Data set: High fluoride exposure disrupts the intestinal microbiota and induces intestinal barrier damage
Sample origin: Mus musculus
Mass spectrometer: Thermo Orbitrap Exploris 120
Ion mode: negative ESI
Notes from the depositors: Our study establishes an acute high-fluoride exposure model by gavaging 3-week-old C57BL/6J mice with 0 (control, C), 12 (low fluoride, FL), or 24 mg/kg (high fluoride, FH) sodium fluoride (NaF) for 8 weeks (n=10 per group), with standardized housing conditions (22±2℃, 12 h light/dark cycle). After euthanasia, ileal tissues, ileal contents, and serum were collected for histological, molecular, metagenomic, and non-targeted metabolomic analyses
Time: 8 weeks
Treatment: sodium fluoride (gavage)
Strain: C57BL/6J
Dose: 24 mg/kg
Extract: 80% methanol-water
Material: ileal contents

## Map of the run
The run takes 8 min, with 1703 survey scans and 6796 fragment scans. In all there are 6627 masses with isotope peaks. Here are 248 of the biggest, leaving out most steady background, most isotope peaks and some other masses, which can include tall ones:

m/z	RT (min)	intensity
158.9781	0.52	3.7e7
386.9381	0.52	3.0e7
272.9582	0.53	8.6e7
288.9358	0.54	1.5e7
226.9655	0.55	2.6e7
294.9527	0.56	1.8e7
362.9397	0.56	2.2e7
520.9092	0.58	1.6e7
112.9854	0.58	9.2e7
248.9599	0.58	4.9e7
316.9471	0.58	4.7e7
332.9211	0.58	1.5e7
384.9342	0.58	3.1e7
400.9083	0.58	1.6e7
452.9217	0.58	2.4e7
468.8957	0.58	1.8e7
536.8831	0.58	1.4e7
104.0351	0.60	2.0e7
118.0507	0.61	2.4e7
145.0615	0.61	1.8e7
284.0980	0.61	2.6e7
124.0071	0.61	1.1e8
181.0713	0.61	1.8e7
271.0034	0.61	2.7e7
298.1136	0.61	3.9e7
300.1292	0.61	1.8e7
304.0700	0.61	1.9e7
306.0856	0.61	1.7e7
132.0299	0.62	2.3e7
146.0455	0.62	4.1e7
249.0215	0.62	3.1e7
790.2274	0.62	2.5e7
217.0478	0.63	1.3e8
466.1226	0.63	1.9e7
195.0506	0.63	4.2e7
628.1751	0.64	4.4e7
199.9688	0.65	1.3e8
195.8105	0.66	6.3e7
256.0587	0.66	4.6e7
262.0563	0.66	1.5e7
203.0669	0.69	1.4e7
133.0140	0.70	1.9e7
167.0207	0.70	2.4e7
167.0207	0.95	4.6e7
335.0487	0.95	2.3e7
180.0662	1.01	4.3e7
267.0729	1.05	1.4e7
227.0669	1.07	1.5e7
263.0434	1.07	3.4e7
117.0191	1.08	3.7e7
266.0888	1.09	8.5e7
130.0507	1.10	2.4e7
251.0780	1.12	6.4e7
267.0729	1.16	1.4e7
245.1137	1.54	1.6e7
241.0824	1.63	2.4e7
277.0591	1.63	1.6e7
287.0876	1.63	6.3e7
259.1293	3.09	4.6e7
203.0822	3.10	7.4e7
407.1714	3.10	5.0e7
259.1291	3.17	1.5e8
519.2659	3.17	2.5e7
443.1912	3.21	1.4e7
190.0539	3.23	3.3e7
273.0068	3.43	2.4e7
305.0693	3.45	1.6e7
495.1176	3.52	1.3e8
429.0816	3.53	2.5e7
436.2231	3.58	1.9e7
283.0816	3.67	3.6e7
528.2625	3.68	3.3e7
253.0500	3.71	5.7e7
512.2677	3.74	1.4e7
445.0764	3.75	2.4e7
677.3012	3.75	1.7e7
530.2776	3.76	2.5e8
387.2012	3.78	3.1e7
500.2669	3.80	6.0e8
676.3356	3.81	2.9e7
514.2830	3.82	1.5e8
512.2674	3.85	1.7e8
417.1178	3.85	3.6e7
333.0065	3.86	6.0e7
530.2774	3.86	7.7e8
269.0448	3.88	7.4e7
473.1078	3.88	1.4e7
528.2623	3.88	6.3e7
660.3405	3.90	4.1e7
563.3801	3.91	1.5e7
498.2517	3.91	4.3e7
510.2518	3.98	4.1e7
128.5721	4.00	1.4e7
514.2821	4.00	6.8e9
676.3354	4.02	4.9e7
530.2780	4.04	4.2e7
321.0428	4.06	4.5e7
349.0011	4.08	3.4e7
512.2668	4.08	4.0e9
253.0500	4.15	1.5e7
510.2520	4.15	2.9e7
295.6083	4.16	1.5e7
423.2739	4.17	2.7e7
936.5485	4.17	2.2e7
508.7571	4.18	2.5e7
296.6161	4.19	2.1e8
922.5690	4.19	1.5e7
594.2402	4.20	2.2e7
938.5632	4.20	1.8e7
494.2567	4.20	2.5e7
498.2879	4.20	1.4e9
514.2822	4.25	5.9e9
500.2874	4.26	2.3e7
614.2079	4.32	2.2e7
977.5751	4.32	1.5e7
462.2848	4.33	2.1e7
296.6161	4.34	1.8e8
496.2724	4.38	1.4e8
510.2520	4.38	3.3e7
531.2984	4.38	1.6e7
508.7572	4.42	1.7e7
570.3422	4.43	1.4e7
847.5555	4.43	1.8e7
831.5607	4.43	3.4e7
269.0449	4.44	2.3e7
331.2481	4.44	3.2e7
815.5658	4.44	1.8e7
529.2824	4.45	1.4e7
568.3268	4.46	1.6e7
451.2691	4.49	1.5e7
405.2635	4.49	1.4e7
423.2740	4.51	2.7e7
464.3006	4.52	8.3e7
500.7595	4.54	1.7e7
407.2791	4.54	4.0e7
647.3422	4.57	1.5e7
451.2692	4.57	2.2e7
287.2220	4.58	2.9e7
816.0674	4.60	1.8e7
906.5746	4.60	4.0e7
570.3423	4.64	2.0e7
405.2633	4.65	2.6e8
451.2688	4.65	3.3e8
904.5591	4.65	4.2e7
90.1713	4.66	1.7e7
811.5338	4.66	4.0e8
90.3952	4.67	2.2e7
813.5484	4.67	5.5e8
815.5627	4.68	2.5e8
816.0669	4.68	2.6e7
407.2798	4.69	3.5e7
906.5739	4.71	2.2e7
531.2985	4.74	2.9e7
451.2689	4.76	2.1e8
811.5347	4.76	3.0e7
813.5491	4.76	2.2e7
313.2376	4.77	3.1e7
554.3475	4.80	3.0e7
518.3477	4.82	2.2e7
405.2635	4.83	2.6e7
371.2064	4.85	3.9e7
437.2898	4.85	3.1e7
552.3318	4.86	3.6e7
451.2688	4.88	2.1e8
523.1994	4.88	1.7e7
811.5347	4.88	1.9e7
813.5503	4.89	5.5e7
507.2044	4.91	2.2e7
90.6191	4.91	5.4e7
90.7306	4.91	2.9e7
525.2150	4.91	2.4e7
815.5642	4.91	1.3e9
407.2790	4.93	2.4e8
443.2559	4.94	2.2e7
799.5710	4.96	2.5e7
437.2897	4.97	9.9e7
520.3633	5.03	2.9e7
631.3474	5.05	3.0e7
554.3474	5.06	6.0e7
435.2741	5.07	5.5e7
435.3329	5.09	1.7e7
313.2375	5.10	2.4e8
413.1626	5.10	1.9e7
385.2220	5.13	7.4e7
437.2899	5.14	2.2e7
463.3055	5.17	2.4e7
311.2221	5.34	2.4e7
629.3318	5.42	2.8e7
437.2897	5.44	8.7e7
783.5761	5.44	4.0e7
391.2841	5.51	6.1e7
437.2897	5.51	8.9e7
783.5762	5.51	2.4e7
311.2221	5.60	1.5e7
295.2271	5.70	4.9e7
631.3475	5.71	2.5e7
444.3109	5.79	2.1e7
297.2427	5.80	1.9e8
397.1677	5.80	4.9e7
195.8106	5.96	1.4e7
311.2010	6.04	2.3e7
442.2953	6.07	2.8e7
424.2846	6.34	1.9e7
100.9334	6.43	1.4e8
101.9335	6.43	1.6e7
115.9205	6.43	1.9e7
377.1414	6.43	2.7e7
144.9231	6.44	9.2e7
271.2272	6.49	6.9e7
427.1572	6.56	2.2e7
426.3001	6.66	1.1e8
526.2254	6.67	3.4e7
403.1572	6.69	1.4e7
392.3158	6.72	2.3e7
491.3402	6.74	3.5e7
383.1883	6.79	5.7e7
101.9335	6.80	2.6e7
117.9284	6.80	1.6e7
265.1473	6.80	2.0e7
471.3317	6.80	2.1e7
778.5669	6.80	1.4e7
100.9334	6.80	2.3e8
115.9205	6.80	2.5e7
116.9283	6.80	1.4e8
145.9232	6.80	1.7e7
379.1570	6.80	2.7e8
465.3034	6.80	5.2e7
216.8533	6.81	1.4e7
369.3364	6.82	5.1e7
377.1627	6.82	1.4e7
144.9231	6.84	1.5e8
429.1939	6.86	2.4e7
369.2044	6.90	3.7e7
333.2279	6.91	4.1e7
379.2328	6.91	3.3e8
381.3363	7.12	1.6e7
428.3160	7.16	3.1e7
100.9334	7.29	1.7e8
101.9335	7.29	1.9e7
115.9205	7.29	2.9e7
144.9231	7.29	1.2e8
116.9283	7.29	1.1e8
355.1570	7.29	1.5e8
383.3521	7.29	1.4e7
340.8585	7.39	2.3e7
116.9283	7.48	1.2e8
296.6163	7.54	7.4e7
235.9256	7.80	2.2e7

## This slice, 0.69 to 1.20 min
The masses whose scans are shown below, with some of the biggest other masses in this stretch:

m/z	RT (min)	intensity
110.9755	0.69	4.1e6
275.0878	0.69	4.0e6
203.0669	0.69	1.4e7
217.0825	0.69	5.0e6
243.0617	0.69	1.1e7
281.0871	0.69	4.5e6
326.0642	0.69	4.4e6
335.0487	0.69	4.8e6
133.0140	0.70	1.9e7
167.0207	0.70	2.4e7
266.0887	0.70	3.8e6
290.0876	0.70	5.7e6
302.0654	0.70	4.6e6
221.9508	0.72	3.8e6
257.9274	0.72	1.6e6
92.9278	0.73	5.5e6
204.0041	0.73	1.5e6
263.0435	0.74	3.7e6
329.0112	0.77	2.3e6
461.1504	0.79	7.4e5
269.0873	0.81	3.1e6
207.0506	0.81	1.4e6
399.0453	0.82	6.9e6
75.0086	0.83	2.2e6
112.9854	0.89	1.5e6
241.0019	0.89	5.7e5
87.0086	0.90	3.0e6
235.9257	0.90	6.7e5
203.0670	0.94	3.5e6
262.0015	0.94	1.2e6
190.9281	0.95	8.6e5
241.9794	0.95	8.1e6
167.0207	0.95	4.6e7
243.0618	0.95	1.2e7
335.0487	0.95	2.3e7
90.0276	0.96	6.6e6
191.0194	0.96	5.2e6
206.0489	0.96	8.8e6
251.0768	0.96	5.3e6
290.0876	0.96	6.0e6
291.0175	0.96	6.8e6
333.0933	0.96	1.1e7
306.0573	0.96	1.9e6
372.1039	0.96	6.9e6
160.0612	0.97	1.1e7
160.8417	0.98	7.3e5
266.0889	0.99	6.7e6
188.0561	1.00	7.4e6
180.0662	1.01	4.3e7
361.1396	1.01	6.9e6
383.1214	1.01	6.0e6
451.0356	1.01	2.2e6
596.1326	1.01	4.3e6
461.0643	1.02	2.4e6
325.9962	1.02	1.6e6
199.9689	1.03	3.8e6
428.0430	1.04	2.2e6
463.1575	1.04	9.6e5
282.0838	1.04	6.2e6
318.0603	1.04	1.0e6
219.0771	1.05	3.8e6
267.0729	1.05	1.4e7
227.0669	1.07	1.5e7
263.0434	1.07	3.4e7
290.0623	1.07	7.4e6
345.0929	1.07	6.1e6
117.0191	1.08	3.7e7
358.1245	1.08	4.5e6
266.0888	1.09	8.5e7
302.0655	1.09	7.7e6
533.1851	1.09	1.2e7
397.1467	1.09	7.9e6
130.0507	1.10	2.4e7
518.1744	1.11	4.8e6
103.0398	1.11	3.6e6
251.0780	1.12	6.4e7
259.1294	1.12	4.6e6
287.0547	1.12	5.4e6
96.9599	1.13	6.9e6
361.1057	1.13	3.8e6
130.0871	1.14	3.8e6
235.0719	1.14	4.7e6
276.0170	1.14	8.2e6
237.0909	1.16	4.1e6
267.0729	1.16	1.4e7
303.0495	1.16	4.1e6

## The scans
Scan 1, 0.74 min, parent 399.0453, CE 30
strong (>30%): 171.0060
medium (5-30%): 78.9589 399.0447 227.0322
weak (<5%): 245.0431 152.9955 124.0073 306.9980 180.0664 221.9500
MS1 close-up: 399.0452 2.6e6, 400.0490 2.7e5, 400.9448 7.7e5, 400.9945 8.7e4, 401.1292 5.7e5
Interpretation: Tentatively bis(glycerophospho)glycerol, O=P(O)(OCC(O)CO)OCC(O)COP(=O)(O)OCC(O)CO (C9H22O13P2, [M-H]-).
Chance of each structure for C9H22O13P2 [M-H]-: bis(glycerophospho)glycerol, O=P(O)(OCC(O)CO)OCC(O)COP(=O)(O)OCC(O)CO 64%; O=P(O)(OCC(O)CO)OP(=O)(OCC(O)CO)OCC(O)CO 3%; something else 33%
Fragment ions: 78.9589: O3P-; 171.0060: C3H8O6P-; 227.0322: C6H12O7P-; 245.0431: C6H14O8P-; 399.0447: C9H21O13P2- (precursor)

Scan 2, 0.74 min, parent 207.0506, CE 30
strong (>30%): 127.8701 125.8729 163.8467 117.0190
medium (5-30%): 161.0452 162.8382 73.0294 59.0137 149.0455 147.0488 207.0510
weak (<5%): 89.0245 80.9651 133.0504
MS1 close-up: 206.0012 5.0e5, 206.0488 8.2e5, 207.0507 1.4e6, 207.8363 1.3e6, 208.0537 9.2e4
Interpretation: Tentative composition C7H11O7-. Some main peaks are unassigned, so the spectrum may be mixed.

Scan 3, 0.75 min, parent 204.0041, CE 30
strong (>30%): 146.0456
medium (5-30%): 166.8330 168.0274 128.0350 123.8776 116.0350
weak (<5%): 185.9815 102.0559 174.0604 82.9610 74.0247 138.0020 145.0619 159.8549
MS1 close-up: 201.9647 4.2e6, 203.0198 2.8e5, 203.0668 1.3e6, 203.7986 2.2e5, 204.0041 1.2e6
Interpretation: Neutral losses: HCl to 168.0274.

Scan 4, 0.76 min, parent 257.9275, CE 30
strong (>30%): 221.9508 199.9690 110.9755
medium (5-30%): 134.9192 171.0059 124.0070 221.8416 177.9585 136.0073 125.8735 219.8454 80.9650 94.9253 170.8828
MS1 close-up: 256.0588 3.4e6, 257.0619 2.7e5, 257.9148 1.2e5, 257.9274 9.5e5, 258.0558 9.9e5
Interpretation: Reads as inorganic or metal-containing ion. The spectrum may be mixed.

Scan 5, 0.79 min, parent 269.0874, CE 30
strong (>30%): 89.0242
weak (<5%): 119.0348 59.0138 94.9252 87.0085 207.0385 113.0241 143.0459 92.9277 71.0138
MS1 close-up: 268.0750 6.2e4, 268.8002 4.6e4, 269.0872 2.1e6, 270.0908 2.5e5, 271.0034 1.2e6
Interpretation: The ion is C9H17O9-.
Fragment ions: 89.0242: C3H5O3-

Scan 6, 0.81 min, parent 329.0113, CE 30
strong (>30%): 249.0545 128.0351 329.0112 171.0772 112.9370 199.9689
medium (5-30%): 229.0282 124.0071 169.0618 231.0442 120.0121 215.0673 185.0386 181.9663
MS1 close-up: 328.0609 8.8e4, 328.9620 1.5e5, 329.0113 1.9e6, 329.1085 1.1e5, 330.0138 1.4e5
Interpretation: C8H13N2O8S2-; most likely C8H14N2O8S2 as [M-H]-. No structure assigned.
Chance of each structure for C8H14N2O8S2 [M-H]-: NC(CCC(=O)NC(CSS(=O)(=O)O)C(=O)O)C(=O)O (in silico) 22%; NC(CSS(=O)(=O)O)C(=O)NC(CCC(=O)O)C(=O)O 3%; something else 75%
Fragment ions: 112.9370: HO3S2-; 120.0121: C3H6NO2S-; 124.0071: C2H6NO3S-; 128.0351: C5H6NO3-; 169.0618: C7H9N2O3-; 171.0772: C7H11N2O3-; 185.0386: C7H9N2O2S-; 199.9689: C3H6NO5S2-; 215.0673: C8H11N2O5-; 229.0282: C8H9N2O4S-; 231.0442: C8H11N2O4S-; 249.0545: C8H13N2O5S-; 329.0112: C8H13N2O8S2- (precursor)

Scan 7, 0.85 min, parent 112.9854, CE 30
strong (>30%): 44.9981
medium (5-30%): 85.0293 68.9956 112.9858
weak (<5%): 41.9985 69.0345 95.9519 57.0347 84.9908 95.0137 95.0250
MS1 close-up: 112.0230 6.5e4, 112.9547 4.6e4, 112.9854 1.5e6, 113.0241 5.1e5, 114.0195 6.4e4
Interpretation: C2F3O2-; most likely C2HF3O2 as [M-H]-. No structure assigned. Some main peaks are unassigned, so the spectrum may be mixed.

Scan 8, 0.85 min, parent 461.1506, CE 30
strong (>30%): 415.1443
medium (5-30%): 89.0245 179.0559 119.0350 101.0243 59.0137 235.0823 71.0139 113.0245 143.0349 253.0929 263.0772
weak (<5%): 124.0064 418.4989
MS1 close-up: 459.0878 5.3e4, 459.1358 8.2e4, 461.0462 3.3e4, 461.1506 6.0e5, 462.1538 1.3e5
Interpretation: The ion is C16H29O15-.
Fragment ions: 59.0137: C2H3O2-; 71.0139: C3H3O2-; 89.0245: C3H5O3-; 101.0243: C4H5O3-; 113.0245: C5H5O3-; 119.0350: C4H7O4-; 143.0349: C6H7O4-; 179.0559: C6H11O6-; 235.0823: C9H15O7-; 253.0929: C9H17O8-; 263.0772: C10H15O8-; 415.1443: C15H27O13-

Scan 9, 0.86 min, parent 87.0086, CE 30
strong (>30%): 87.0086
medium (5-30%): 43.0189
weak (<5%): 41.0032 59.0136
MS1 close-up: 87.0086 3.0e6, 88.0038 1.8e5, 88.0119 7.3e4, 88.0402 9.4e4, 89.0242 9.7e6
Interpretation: The ion is C3H3O3-. Possibly formed in the source.
Fragment ions: 41.0032: C2HO-; 43.0189: C2H3O-; 59.0136: C2H3O2-; 87.0086: C3H3O3- (precursor)

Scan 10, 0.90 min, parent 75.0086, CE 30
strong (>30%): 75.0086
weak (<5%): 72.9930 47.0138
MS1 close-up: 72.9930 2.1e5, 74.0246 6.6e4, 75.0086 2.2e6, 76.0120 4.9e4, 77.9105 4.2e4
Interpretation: Tentative composition C2H3O3-. Possibly formed in the source.

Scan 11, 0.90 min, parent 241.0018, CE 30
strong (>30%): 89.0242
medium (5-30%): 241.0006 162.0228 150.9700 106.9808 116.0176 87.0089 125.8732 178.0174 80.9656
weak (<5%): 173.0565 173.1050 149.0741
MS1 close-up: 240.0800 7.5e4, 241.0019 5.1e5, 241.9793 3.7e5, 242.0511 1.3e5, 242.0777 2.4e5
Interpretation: Formula candidates: C6H9O8S-, score 0.69. Under C6H9O8S-: peaks explained: 150.9700 C3H3O5S-, 106.9808 C2H3O3S-, 89.0242 C3H5O3-, 87.0089 C3H3O3-, 80.9656 HO3S-.

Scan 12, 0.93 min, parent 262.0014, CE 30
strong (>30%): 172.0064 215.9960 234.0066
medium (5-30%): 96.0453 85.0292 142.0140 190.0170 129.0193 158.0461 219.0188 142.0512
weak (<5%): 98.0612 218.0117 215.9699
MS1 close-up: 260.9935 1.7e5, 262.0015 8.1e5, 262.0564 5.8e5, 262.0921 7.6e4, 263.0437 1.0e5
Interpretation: Neutral losses: CO to 234.0066, CH2O2 to 215.9960.

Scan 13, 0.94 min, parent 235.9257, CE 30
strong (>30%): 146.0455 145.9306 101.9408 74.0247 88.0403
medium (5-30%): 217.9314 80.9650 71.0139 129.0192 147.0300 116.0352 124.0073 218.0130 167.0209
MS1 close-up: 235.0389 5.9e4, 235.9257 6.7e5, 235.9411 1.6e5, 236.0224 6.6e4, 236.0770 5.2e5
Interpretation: Reads as inorganic or metal-containing ion. This scan alone may not settle the call. The spectrum may be mixed.

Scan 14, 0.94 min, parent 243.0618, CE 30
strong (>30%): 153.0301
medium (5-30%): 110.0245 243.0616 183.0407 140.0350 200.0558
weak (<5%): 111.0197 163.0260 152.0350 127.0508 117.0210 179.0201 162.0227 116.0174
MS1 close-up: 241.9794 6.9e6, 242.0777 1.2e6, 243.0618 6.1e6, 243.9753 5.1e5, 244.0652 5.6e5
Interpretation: Pseudouridine, C9H12N2O6, [M-H]-, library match (level 2). SMILES OCC1OC(c2cnc(O)nc2O)C(O)C1O.
Fragment ions: 110.0245: C5H4NO2-; 111.0197: C4H3N2O2-; 140.0350: C6H6NO3-; 153.0301: C6H5N2O3-; 183.0407: C7H7N2O4-; 243.0616: C9H11N2O6- (precursor)

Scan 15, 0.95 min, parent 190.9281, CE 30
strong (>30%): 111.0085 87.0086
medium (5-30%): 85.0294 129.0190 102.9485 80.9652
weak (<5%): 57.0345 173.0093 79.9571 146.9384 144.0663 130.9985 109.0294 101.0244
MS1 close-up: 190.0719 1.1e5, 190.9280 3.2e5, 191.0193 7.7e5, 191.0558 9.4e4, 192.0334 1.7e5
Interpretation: Reads as inorganic or metal-containing ion. This scan alone may not settle the call. The spectrum may be mixed.

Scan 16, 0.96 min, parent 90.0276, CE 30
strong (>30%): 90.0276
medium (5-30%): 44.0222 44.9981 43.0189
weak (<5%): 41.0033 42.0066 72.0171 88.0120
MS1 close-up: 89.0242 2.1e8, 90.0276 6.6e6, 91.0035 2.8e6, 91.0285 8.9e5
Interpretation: The ion is C3H5O3-. What was isolated is the M+1 isotope of that ion.

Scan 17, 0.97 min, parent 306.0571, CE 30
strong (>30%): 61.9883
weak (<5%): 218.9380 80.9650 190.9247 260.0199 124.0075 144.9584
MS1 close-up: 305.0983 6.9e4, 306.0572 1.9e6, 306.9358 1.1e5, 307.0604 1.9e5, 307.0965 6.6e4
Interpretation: Comes out with scan 14, and together they fit one molecule, C9H12N2O6, as [M-H]- there and [M+NO3]- here. From this scan alone: Formula candidates: C9H12N3O9-, score 0.67.

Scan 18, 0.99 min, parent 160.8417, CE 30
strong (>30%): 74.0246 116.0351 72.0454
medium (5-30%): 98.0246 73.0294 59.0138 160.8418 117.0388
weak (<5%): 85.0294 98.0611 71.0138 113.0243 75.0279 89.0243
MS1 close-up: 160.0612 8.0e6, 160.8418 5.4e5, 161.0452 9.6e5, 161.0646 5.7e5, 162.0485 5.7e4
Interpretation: Not annotated. The spectrum may be mixed.

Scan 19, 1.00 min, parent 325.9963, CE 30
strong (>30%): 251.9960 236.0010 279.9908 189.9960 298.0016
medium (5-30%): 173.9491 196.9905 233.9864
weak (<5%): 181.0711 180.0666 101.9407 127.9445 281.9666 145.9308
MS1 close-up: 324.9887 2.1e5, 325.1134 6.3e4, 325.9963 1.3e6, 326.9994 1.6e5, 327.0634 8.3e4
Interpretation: Likely iron adduct ion: FeC11H12NO7-.

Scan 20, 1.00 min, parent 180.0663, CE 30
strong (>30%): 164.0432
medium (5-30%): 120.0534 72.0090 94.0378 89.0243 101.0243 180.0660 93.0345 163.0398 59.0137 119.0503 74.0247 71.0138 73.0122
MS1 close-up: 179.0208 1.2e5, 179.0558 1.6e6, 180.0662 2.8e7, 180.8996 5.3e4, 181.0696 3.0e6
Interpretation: The ion is C9H10NO3-. Some main peaks are unassigned, so the spectrum may be mixed.

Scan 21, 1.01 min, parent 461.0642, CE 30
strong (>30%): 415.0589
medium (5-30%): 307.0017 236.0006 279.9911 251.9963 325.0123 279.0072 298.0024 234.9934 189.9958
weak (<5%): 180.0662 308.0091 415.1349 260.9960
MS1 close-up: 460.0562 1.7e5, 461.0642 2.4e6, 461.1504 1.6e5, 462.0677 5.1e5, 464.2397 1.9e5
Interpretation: Neutral losses: CH2O2 to 415.0589. Formula candidates: C12H21N4O11S2-, score 0.09.

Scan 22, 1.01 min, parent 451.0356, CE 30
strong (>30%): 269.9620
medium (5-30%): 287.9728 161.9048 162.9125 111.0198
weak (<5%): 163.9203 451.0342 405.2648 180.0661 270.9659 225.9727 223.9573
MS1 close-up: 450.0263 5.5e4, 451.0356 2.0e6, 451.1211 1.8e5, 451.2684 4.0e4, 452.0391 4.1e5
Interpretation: Reads as inorganic or metal-containing ion.

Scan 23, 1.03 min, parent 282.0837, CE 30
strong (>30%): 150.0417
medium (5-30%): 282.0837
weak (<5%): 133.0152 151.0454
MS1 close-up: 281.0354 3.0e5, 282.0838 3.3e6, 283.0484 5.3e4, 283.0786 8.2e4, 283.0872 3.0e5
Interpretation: Tentatively Guanosine, Nc1nc2c(ncn2C2OC(CO)C(O)C2O)c(=O)[nH]1 (C10H13N5O5, [M-H]-). Likely class: Purine nucleosides.
Chance of each structure for C10H13N5O5 [M-H]-: Guanosine, Nc1nc2c(ncn2C2OC(CO)C(O)C2O)c(=O)[nH]1 65%; Crotonoside, Nc1nc(O)nc2c1ncn2C1OC(CO)C(O)C1O 6%; something else 29%
Fragment ions: 150.0417: C5H4N5O-; 282.0837: C10H12N5O5- (precursor)

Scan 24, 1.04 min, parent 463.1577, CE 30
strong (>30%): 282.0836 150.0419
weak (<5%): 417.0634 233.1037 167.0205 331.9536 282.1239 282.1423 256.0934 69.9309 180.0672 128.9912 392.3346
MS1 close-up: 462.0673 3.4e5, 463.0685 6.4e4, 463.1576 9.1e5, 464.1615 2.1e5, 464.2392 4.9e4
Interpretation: No annotation.

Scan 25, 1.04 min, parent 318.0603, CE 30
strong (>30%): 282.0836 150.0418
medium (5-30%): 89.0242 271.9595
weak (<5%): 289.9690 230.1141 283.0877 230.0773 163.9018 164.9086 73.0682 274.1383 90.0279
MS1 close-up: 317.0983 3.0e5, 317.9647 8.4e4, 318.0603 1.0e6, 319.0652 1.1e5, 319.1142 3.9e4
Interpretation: Elutes with scan 23, and the two masses fit one molecule, C10H13N5O5, as [M-H]- there and [M+Cl]- here. Tentatively Guanosine, Nc1nc2c(ncn2C2OC(CO)C(O)C2O)c(=O)[nH]1 (C10H13N5O5, [M+Cl]-). Likely class: Purine nucleosides. This ion alone may not settle the call.
Fragment ions: 89.0242: C3H5O3-; 150.0418: C5H4N5O-; 282.0836: C10H12N5O5-

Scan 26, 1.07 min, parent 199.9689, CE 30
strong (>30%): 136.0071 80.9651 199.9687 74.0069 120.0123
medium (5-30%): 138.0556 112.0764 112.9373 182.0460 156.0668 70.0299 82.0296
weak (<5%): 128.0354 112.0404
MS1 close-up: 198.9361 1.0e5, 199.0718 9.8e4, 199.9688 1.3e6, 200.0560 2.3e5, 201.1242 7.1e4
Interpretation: [M-H]- of Cysteine-S-sulfate (C3H7NO5S2); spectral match. NC(CSS(=O)(=O)O)C(=O)O.
Fragment ions: 74.0069: C2H4NS-; 80.9651: HO3S-; 112.9373: HO3S2-; 120.0123: C3H6NO2S-; 136.0071: C3H6NO3S-; 199.9687: C3H6NO5S2- (precursor)

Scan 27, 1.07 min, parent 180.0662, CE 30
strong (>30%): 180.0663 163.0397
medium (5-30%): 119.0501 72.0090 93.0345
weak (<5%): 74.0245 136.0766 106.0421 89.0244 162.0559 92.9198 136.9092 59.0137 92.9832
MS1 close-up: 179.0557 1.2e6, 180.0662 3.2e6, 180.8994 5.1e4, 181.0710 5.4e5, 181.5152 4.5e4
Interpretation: [M-H]-, C9H11NO3, NC(Cc1ccc(O)cc1)C(=O)O, Tyrosine [level 2] Isomers are not excluded.
Fragment ions: 72.0090: C2H2NO2-; 74.0245: C2H4NO2- glycinate; 93.0345: C6H5O-; 119.0501: C8H7O-; 136.0766: C8H10NO-; 162.0559: C9H8NO2-; 163.0397: C9H7O3-; 180.0663: C9H10NO3- (precursor)

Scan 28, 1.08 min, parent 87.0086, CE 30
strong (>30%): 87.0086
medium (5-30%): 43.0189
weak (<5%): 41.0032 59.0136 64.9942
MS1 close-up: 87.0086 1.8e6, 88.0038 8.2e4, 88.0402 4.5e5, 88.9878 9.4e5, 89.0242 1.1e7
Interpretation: The ion is C3H3O3-.
Fragment ions: 41.0032: C2HO-; 43.0189: C2H3O-; 59.0136: C2H3O2-; 87.0086: C3H3O3- (precursor)

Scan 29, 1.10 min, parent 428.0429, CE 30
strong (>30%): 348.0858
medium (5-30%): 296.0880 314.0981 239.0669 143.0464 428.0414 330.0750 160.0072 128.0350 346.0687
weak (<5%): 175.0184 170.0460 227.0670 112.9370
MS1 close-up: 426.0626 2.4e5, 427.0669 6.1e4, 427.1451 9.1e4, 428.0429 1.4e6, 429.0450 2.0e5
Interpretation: C12H18N3O10S2-; most likely C12H19N3O10S2 as [M-H]-. No structure assigned. Likely class: Carboxylic acids and derivatives.
Chance of each structure for C12H19N3O10S2 [M-H]-: CC(=O)NC(CCC(=O)NC(CSS(=O)(=O)O)C(=O)NCC(=O)O)C(=O)O (in silico) 22%; something else 78%
Fragment ions: 128.0350: C5H6NO3-; 143.0464: C5H7N2O3-; 160.0072: C5H6NO3S-; 175.0184: C5H7N2O3S-; 314.0981: C12H16N3O7-; 330.0750: C12H16N3O6S-; 348.0858: C12H18N3O7S-; 428.0414: C12H18N3O10S2- (precursor)

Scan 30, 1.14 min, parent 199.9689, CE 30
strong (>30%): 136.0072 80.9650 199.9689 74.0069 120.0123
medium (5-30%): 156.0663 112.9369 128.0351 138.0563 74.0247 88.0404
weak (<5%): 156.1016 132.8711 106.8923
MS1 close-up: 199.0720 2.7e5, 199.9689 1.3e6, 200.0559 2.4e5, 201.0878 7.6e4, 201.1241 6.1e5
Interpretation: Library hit: Cysteine-S-sulfate; C3H7NO5S2; [M-H]-; O=S(=O)(O)SCC(N)C(=O)O. Isomers are not excluded.
Fragment ions: 74.0069: C2H4NS-; 80.9650: HO3S-; 112.9369: HO3S2-; 120.0123: C3H6NO2S-; 136.0072: C3H6NO3S-; 199.9689: C3H6NO5S2- (precursor)

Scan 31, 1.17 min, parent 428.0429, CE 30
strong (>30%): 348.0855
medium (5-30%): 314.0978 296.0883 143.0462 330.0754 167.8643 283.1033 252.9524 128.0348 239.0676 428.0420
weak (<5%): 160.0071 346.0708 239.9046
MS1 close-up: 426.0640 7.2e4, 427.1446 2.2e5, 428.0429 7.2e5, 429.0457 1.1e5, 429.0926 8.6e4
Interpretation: C12H18N3O10S2-; most likely C12H19N3O10S2 as [M-H]-. No structure assigned.
Chance of each structure for C12H19N3O10S2 [M-H]-: CC(=O)NC(CCC(=O)NC(CSS(=O)(=O)O)C(=O)NCC(=O)O)C(=O)O (in silico) 22%; something else 78%
Fragment ions: 128.0348: C5H6NO3-; 143.0462: C5H7N2O3-; 160.0071: C5H6NO3S-; 314.0978: C12H16N3O7-; 330.0754: C12H16N3O6S-; 346.0708: C12H16N3O7S-; 348.0855: C12H18N3O7S-; 428.0420: C12H18N3O10S2- (precursor)

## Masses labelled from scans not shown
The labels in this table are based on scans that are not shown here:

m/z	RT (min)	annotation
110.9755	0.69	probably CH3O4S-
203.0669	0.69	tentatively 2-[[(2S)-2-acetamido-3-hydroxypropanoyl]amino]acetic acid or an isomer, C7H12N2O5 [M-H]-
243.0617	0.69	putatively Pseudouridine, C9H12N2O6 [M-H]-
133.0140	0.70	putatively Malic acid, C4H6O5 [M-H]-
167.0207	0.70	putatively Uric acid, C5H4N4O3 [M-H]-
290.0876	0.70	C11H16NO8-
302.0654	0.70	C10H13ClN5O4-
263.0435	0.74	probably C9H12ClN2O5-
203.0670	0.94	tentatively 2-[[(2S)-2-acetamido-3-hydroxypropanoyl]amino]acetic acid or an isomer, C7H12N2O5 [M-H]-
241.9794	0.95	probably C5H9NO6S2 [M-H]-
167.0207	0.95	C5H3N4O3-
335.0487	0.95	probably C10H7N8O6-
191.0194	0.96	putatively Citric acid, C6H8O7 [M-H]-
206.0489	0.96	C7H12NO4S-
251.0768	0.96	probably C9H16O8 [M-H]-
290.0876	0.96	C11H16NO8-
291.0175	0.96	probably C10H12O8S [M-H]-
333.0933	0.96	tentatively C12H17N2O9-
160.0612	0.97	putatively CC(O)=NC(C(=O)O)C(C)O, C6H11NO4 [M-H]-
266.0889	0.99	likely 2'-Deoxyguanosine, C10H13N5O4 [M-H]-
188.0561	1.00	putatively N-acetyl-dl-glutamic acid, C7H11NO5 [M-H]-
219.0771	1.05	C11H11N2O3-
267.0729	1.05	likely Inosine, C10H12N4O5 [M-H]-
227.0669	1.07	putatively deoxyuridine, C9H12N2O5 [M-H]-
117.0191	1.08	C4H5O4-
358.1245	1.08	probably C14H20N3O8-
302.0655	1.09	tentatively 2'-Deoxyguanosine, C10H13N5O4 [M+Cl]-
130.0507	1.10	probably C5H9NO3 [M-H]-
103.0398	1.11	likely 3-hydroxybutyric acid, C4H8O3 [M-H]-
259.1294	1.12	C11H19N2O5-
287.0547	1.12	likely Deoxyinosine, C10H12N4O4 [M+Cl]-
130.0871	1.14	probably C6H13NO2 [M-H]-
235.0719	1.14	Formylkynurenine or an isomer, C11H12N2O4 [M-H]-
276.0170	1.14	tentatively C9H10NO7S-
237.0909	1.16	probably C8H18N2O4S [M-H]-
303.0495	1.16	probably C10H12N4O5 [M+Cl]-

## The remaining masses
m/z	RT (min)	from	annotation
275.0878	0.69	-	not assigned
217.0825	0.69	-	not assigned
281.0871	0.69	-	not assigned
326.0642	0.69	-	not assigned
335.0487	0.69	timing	probably [2M-H]- of the molecule that gives 167.0207 (putatively Uric acid)
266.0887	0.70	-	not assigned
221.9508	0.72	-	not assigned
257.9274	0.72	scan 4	probably an inorganic or metal-containing ion
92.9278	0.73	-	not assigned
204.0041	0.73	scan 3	not assigned
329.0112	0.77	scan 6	probably C8H14N2O8S2 [M-H]-
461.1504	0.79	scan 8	C16H29O15-
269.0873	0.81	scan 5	C9H17O9-
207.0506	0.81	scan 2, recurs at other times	tentatively C7H11O7- (the spectrum may be mixed) (perhaps background, or a peak's tail)
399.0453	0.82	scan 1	tentatively bis(glycerophospho)glycerol, C9H22O13P2 [M-H]-
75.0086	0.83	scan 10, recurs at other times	tentatively C2H3O3- (perhaps background, or a peak's tail)
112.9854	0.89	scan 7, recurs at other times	probably C2HF3O2 [M-H]- (the spectrum may be mixed) (perhaps background, or a peak's tail)
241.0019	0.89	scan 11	not assigned
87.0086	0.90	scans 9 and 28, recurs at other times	C3H3O3- (perhaps background, or a peak's tail)
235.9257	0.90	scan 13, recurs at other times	probably an inorganic or metal-containing ion (perhaps background, or a peak's tail)
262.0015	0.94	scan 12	not assigned
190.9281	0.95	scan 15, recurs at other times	probably an inorganic or metal-containing ion (perhaps background, or a peak's tail)
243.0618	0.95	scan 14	putatively Pseudouridine, C9H12N2O6 [M-H]-
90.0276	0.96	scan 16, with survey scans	probably an isotope peak of 89.0242
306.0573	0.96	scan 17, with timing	probably [M+NO3]- of the molecule that gives 243.0618 (putatively Pseudouridine)
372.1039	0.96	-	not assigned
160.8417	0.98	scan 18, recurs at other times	not assigned (perhaps background, or a peak's tail)
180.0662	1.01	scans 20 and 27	putatively Tyrosine, C9H11NO3 [M-H]-
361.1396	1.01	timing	probably [2M-H]- of the molecule that gives 180.0662 (putatively Tyrosine)
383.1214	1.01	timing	probably [2M+Na-2H]- of the molecule that gives 180.0662 (putatively Tyrosine)
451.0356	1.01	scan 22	probably an inorganic or metal-containing ion
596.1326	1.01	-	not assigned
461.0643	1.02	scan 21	not assigned
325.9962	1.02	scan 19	probably an iron adduct ion
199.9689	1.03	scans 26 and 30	putatively Cysteine-S-sulfate, C3H7NO5S2 [M-H]-
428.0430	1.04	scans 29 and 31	probably C12H19N3O10S2 [M-H]-
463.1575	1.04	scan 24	not assigned
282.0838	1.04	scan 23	tentatively Guanosine, C10H13N5O5 [M-H]-
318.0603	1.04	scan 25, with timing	probably [M+Cl]- of the molecule that gives 282.0838 (tentatively Guanosine)
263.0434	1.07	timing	probably [M+Cl]- of the molecule that gives 227.0669 (putatively deoxyuridine)
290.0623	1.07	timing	probably [M+NO3]- of the molecule that gives 227.0669 (putatively deoxyuridine)
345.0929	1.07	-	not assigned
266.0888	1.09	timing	probably [M-H]- of the molecule that gives 302.0655 (tentatively 2'-Deoxyguanosine)
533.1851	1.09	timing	probably [2M-H]- of the molecule that gives 302.0655 (tentatively 2'-Deoxyguanosine)
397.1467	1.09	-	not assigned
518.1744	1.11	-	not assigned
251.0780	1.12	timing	probably [M-H]- of the molecule that gives 287.0547 (likely Deoxyinosine)
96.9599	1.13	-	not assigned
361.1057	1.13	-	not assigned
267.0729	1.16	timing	probably [M-H]- of the molecule that gives 303.0495 (C10H12N4O5)

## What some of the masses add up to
- At 0.70 min, 2 masses probably come from one molecule, putatively Uric acid (C5H4N4O3): 167.0207 [M-H]- and 335.0487 [2M-H]-.
- At 0.95 min, 2 masses probably come from one molecule, putatively Pseudouridine (C9H12N2O6): 243.0618 [M-H]- and 306.0573 [M+NO3]-.
- At 1.01 min, 3 masses probably come from one molecule, putatively Tyrosine (C9H11NO3): 180.0662 [M-H]-, 361.1396 [2M-H]- and 383.1214 [2M+Na-2H]-.
- At 1.04 min, 2 masses probably come from one molecule, tentatively Guanosine (C10H13N5O5): 282.0838 [M-H]- and 318.0603 [M+Cl]-.
- At 1.07 min, 3 masses probably come from one molecule, putatively deoxyuridine (C9H12N2O5): 227.0669 [M-H]-, 263.0434 [M+Cl]- and 290.0623 [M+NO3]-.
- At 1.09 min, 3 masses probably come from one molecule, tentatively 2'-Deoxyguanosine (C10H13N5O4): 302.0655 [M+Cl]-, 266.0888 [M-H]- and 533.1851 [2M-H]-.
- At 1.12 min, 2 masses probably come from one molecule, likely Deoxyinosine (C10H12N4O4): 287.0547 [M+Cl]- and 251.0780 [M-H]-.
- At 1.16 min, 2 masses probably come from one molecule, C10H12N4O5: 303.0495 [M+Cl]- and 267.0729 [M-H]-.